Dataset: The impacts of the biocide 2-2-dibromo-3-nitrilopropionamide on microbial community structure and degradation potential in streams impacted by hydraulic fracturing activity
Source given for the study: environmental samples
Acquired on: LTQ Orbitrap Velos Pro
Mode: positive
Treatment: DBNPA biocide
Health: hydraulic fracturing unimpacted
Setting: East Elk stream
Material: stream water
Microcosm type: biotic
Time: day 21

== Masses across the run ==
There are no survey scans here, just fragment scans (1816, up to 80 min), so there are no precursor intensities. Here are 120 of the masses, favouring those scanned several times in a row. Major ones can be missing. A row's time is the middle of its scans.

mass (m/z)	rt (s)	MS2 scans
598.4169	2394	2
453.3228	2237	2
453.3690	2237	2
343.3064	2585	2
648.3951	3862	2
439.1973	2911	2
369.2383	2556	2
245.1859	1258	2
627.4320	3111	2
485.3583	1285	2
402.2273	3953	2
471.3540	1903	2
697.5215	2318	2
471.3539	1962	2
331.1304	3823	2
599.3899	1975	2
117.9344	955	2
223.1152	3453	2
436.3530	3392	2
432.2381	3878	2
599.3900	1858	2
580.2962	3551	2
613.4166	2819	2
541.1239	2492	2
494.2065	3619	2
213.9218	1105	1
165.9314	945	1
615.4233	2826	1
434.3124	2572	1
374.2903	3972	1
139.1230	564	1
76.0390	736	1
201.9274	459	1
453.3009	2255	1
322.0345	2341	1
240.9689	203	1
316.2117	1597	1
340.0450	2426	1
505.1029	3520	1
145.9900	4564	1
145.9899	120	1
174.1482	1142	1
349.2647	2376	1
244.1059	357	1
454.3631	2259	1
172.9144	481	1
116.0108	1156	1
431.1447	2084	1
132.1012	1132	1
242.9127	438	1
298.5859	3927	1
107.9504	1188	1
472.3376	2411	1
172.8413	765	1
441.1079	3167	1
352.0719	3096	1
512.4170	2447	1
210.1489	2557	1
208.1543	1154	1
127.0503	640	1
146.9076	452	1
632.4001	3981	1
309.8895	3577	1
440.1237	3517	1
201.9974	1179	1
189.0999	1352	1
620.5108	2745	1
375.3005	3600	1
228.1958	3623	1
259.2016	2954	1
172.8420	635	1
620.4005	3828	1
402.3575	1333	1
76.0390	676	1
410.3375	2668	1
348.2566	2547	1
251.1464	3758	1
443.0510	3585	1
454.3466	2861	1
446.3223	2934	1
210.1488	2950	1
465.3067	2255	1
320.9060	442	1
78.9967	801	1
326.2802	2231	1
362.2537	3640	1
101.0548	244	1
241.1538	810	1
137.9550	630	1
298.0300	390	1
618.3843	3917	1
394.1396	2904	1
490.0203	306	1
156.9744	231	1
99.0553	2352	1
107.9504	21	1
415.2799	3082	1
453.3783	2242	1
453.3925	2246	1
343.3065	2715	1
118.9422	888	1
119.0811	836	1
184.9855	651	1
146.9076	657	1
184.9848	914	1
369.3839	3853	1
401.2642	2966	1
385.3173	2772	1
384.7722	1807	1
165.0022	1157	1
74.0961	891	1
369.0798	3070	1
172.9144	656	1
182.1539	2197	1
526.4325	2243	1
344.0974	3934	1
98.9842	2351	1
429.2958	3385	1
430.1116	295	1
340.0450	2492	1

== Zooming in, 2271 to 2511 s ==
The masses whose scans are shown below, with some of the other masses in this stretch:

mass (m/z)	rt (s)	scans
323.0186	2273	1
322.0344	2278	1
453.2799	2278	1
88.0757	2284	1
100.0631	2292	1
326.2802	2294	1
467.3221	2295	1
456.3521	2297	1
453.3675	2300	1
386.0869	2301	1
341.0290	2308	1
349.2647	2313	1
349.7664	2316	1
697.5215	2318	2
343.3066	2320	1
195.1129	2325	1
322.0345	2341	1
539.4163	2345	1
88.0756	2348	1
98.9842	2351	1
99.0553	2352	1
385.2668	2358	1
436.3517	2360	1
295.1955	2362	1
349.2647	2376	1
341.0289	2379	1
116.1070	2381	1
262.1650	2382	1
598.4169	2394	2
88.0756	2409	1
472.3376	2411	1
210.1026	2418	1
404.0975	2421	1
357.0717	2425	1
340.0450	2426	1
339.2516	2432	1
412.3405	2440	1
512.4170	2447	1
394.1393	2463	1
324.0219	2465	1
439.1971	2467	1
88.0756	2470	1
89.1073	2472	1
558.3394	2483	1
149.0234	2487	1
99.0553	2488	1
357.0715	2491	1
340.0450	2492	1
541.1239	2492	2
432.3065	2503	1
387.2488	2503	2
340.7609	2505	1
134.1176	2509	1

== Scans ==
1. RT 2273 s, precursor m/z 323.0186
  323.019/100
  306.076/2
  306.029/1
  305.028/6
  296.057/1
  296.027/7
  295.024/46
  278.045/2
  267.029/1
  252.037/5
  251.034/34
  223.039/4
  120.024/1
Mass differences fit CO to 295.024. Formula candidates: C12H12NaO7S+ 0.12. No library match.

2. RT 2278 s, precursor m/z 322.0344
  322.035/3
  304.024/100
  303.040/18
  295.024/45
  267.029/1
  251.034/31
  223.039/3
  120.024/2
Mass differences fit H2O to 304.024, HCN to 295.024. Formula candidates: C9H12N3O8S+ 0.18; C12H13NNaO6S+ 0.16. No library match.

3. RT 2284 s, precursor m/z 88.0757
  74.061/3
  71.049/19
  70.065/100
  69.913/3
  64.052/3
Likely formula C4H9NO ([M+H]+, ion C4H10NO+).
Peak formulas, by exact mass:
70.065 = C4H8N+ (H2O lost)
71.049 = C4H7O+ (NH3 lost)
Candidates for C4H9NO [M+H]+, with the chance of each:
3-aminobut-3-en-2-ol, C=C(N)C(C)O (0.09)
3-amino-2-methylprop-2-en-1-ol, CC(=CN)CO (0.08)
2-methylazetidin-2-ol, CC1(O)CCN1 (0.06)
2-(1-Aziridinyl)ethanol, OCCN1CC1 (0.04)
something else (0.73)

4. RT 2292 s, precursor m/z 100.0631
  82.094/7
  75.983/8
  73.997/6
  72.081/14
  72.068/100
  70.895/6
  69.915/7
Mass differences fit CO to 72.068. Formula: undetermined. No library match.

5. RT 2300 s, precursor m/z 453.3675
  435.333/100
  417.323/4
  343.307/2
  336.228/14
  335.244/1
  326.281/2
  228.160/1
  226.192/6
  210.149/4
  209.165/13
Formula candidates: C26H49N2O4+ 0.70. The first would be C26H48N2O4 as [M+H]+. Under C26H49N2O4+: peaks explained: 210.149 C12H20NO2+, 209.165 C12H21N2O+. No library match.

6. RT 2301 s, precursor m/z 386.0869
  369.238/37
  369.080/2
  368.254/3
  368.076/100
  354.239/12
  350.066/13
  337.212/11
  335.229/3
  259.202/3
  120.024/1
Tentative composition C19H16NO8+.
Peak formulas, by exact mass:
350.066 = C19H12NO6+ (2 H2O lost)
368.076 = C19H14NO7+ (H2O lost)

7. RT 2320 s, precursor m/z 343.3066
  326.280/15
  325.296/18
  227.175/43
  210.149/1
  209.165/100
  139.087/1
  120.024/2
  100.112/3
Ion formula C18H39N4O2+; adduct and structure open. Much of the strong signal is not assigned to this ion.

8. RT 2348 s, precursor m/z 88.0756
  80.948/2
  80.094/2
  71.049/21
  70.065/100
Likely formula C4H9NO ([M+H]+, ion C4H10NO+).
Peak formulas, by exact mass:
70.065 = C4H8N+ (H2O lost)
71.049 = C4H7O+ (NH3 lost)
Candidates for C4H9NO [M+H]+, with the chance of each:
3-aminobut-3-en-2-ol, C=C(N)C(C)O (0.09)
2-methylazetidin-2-ol, CC1(O)CCN1 (0.05)
2-(aminomethyl)cyclopropan-1-ol, NCC1CC1O (0.05)
2-(1-Aziridinyl)ethanol, OCCN1CC1 (0.04)
something else (0.77)

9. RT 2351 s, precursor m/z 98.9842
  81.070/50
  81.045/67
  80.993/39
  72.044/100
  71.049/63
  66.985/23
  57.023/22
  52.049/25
Formula: undetermined. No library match.

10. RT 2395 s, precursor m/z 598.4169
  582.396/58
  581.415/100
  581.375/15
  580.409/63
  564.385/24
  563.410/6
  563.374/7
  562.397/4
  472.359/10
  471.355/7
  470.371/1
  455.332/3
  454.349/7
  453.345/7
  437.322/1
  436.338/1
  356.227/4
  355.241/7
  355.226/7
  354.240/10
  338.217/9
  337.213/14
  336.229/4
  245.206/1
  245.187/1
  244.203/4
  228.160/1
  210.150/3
Likely formula C30H55N5O7 ([M+H]+, ion C30H56N5O7+). Class: Fatty Acyls.
Peak formulas, by exact mass:
244.203 = C12H26N3O2+
337.213 = C18H29N2O4+
354.240 = C18H32N3O4+
454.349 = C21H48N3O7+ (C9H8N2 lost)
564.385 = C30H52N4O6+•
580.409 = C30H54N5O6+ (H2O lost)
581.415 = C30H55N5O6+•
582.396 = C30H54N4O7+•

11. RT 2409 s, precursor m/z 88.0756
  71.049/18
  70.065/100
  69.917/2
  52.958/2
Likely formula C4H9NO ([M+H]+, ion C4H10NO+).
Peak formulas, by exact mass:
70.065 = C4H8N+ (H2O lost)
71.049 = C4H7O+ (NH3 lost)
Candidates for C4H9NO [M+H]+, with the chance of each:
3-aminobut-3-en-2-ol, C=C(N)C(C)O (0.18)
2-methylazetidin-2-ol, CC1(O)CCN1 (0.17)
3-methylazetidin-2-ol, CC1CNC1O (0.07)
2-(1-Aziridinyl)ethanol, OCCN1CC1 (0.03)
something else (0.55)

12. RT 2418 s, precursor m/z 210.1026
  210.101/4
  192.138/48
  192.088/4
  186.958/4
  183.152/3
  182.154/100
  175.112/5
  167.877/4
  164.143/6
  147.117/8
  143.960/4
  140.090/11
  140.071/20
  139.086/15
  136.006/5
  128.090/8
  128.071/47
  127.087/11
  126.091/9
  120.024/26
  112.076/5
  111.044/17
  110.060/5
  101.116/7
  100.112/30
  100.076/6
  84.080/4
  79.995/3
Formula: undetermined. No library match.

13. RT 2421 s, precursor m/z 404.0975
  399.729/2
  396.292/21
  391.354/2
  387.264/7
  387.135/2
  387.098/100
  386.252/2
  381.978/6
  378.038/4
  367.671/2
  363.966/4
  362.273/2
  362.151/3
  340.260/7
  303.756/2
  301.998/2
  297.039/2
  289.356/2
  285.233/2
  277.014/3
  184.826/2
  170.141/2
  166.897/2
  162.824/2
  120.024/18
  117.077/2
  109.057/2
Formula candidates: C19H18NO9+ 0.12. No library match.

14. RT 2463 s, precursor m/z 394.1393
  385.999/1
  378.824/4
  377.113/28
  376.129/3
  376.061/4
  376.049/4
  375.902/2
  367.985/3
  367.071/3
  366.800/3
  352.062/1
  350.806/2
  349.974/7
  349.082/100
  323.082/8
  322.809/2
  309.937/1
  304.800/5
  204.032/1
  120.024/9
Likely formula C21H19N3O5 ([M+H]+, ion C21H20N3O5+).
Peak formulas, by exact mass:
323.082 = C21H11N2O2+
349.082 = C19H13N2O5+ (C2H7N lost)
377.113 = C21H17N2O5+ (NH3 lost)

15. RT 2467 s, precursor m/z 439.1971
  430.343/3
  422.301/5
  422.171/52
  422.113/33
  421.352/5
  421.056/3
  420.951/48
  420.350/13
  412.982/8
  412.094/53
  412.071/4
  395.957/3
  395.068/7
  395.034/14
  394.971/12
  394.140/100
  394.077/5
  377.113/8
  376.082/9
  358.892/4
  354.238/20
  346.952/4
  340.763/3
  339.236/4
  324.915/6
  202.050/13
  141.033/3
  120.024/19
Mass differences fit NH3 to 422.171, C2H7N to 394.140. Formula: undetermined. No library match.

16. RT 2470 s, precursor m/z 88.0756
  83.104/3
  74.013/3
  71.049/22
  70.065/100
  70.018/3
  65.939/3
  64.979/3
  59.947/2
Likely formula C4H9NO ([M+H]+, ion C4H10NO+).
Peak formulas, by exact mass:
70.065 = C4H8N+ (H2O lost)
71.049 = C4H7O+ (NH3 lost)
Candidates for C4H9NO [M+H]+, with the chance of each:
3-iminobutan-2-ol, CC(=N)C(C)O (0.06)
4-iminobutan-2-ol, CC(O)CC=N (0.06)
4-iminobutan-1-ol, N=CCCCO (0.05)
something else (0.83)

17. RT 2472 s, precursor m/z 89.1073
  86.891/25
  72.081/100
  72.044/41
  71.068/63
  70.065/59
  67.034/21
Tentative composition C4H13N2+. The call may need more than this one scan. Much of the strong signal is not assigned to this ion.

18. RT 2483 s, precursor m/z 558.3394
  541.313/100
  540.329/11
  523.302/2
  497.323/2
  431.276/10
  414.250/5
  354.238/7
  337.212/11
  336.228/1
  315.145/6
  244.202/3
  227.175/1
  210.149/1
Tentative composition C28H44N7O5+.
Peak formulas, by exact mass:
315.145 = C16H19N4O3+
414.250 = C22H32N5O3+ (C6H12N2O2 lost)
431.276 = C22H35N6O3+ (C6H9NO2 lost)
540.329 = C28H42N7O4+ (H2O lost)
541.313 = C28H41N6O5+ (NH3 lost)

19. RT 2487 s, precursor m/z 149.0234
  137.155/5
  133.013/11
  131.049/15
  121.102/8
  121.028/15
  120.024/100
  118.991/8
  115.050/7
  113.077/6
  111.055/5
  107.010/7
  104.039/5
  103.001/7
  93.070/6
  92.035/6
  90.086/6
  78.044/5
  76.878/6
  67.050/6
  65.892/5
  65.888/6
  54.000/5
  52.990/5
Tentative composition C8H5O3+. Much of the strong signal is not assigned to this ion.

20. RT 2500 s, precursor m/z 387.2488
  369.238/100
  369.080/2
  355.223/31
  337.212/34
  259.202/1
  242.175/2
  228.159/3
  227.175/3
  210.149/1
Likely formula C19H34N2O6 ([M+H]+, ion C19H35N2O6+).
Peak formulas, by exact mass:
337.212 = C18H29N2O4+
355.223 = C18H31N2O5+ (CH4O lost)
369.238 = C19H33N2O5+ (H2O lost)
Candidates for C19H34N2O6 [M+H]+, with the chance of each:
COC(=O)CCCCC(=O)NCCCCCCNC(=O)CCCCC(=O)O (in silico) (0.14)
something else (0.86)

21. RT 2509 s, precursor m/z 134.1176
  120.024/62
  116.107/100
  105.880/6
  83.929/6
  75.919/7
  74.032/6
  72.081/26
Tentative composition C6H16NO2+. The call may need more than this one scan.
Peak formulas, by exact mass:
72.081 = C4H10N+ (C2H6O2 lost)
116.107 = C6H14NO+ (H2O lost)

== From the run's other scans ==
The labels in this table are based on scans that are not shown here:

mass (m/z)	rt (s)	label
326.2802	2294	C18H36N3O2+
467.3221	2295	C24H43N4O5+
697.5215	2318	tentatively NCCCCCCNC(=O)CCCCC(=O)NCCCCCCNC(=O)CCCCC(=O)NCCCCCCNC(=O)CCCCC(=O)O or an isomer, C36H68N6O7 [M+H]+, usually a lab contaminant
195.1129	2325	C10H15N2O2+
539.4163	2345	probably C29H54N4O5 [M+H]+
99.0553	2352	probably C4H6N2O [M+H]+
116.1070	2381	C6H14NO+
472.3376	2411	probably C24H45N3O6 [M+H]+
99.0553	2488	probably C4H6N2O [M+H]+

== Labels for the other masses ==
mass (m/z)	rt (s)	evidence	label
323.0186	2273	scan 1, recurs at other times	not assigned (perhaps background, or a peak's tail)
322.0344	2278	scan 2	not assigned
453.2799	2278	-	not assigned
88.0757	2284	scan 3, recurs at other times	probably C4H9NO [M+H]+ (perhaps background, or a peak's tail)
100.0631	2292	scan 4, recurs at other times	not assigned (perhaps background, or a peak's tail)
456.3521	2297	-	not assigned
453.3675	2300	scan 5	not assigned
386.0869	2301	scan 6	tentatively C19H16NO8+
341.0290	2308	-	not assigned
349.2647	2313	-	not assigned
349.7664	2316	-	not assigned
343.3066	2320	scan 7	probably C18H39N4O2+ (the spectrum may be mixed)
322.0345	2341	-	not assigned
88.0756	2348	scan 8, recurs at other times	probably C4H9NO [M+H]+ (perhaps background, or a peak's tail)
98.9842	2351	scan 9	not assigned
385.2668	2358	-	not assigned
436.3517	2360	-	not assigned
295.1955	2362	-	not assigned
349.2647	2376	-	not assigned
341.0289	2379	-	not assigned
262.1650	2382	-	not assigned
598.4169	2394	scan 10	probably C30H55N5O7 [M+H]+
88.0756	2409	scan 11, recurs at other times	probably C4H9NO [M+H]+ (perhaps background, or a peak's tail)
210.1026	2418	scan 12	not assigned
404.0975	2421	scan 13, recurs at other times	not assigned (perhaps background, or a peak's tail)
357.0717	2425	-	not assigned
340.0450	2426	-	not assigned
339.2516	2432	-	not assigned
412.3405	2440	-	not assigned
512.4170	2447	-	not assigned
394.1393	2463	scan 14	probably C21H19N3O5 [M+H]+
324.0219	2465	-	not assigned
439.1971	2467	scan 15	not assigned
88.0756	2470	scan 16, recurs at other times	probably C4H9NO [M+H]+ (perhaps background, or a peak's tail)
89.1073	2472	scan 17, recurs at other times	tentatively C4H13N2+ (the spectrum may be mixed) (perhaps background, or a peak's tail)
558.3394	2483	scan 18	tentatively C28H44N7O5+
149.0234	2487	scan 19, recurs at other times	tentatively C8H5O3+ (the spectrum may be mixed) (perhaps background, or a peak's tail)
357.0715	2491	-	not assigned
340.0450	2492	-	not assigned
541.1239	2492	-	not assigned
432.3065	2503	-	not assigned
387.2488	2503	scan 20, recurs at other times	probably C19H34N2O6 [M+H]+ (perhaps background, or a peak's tail)
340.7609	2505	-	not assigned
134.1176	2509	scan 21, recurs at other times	tentatively C6H16NO2+ (perhaps background, or a peak's tail)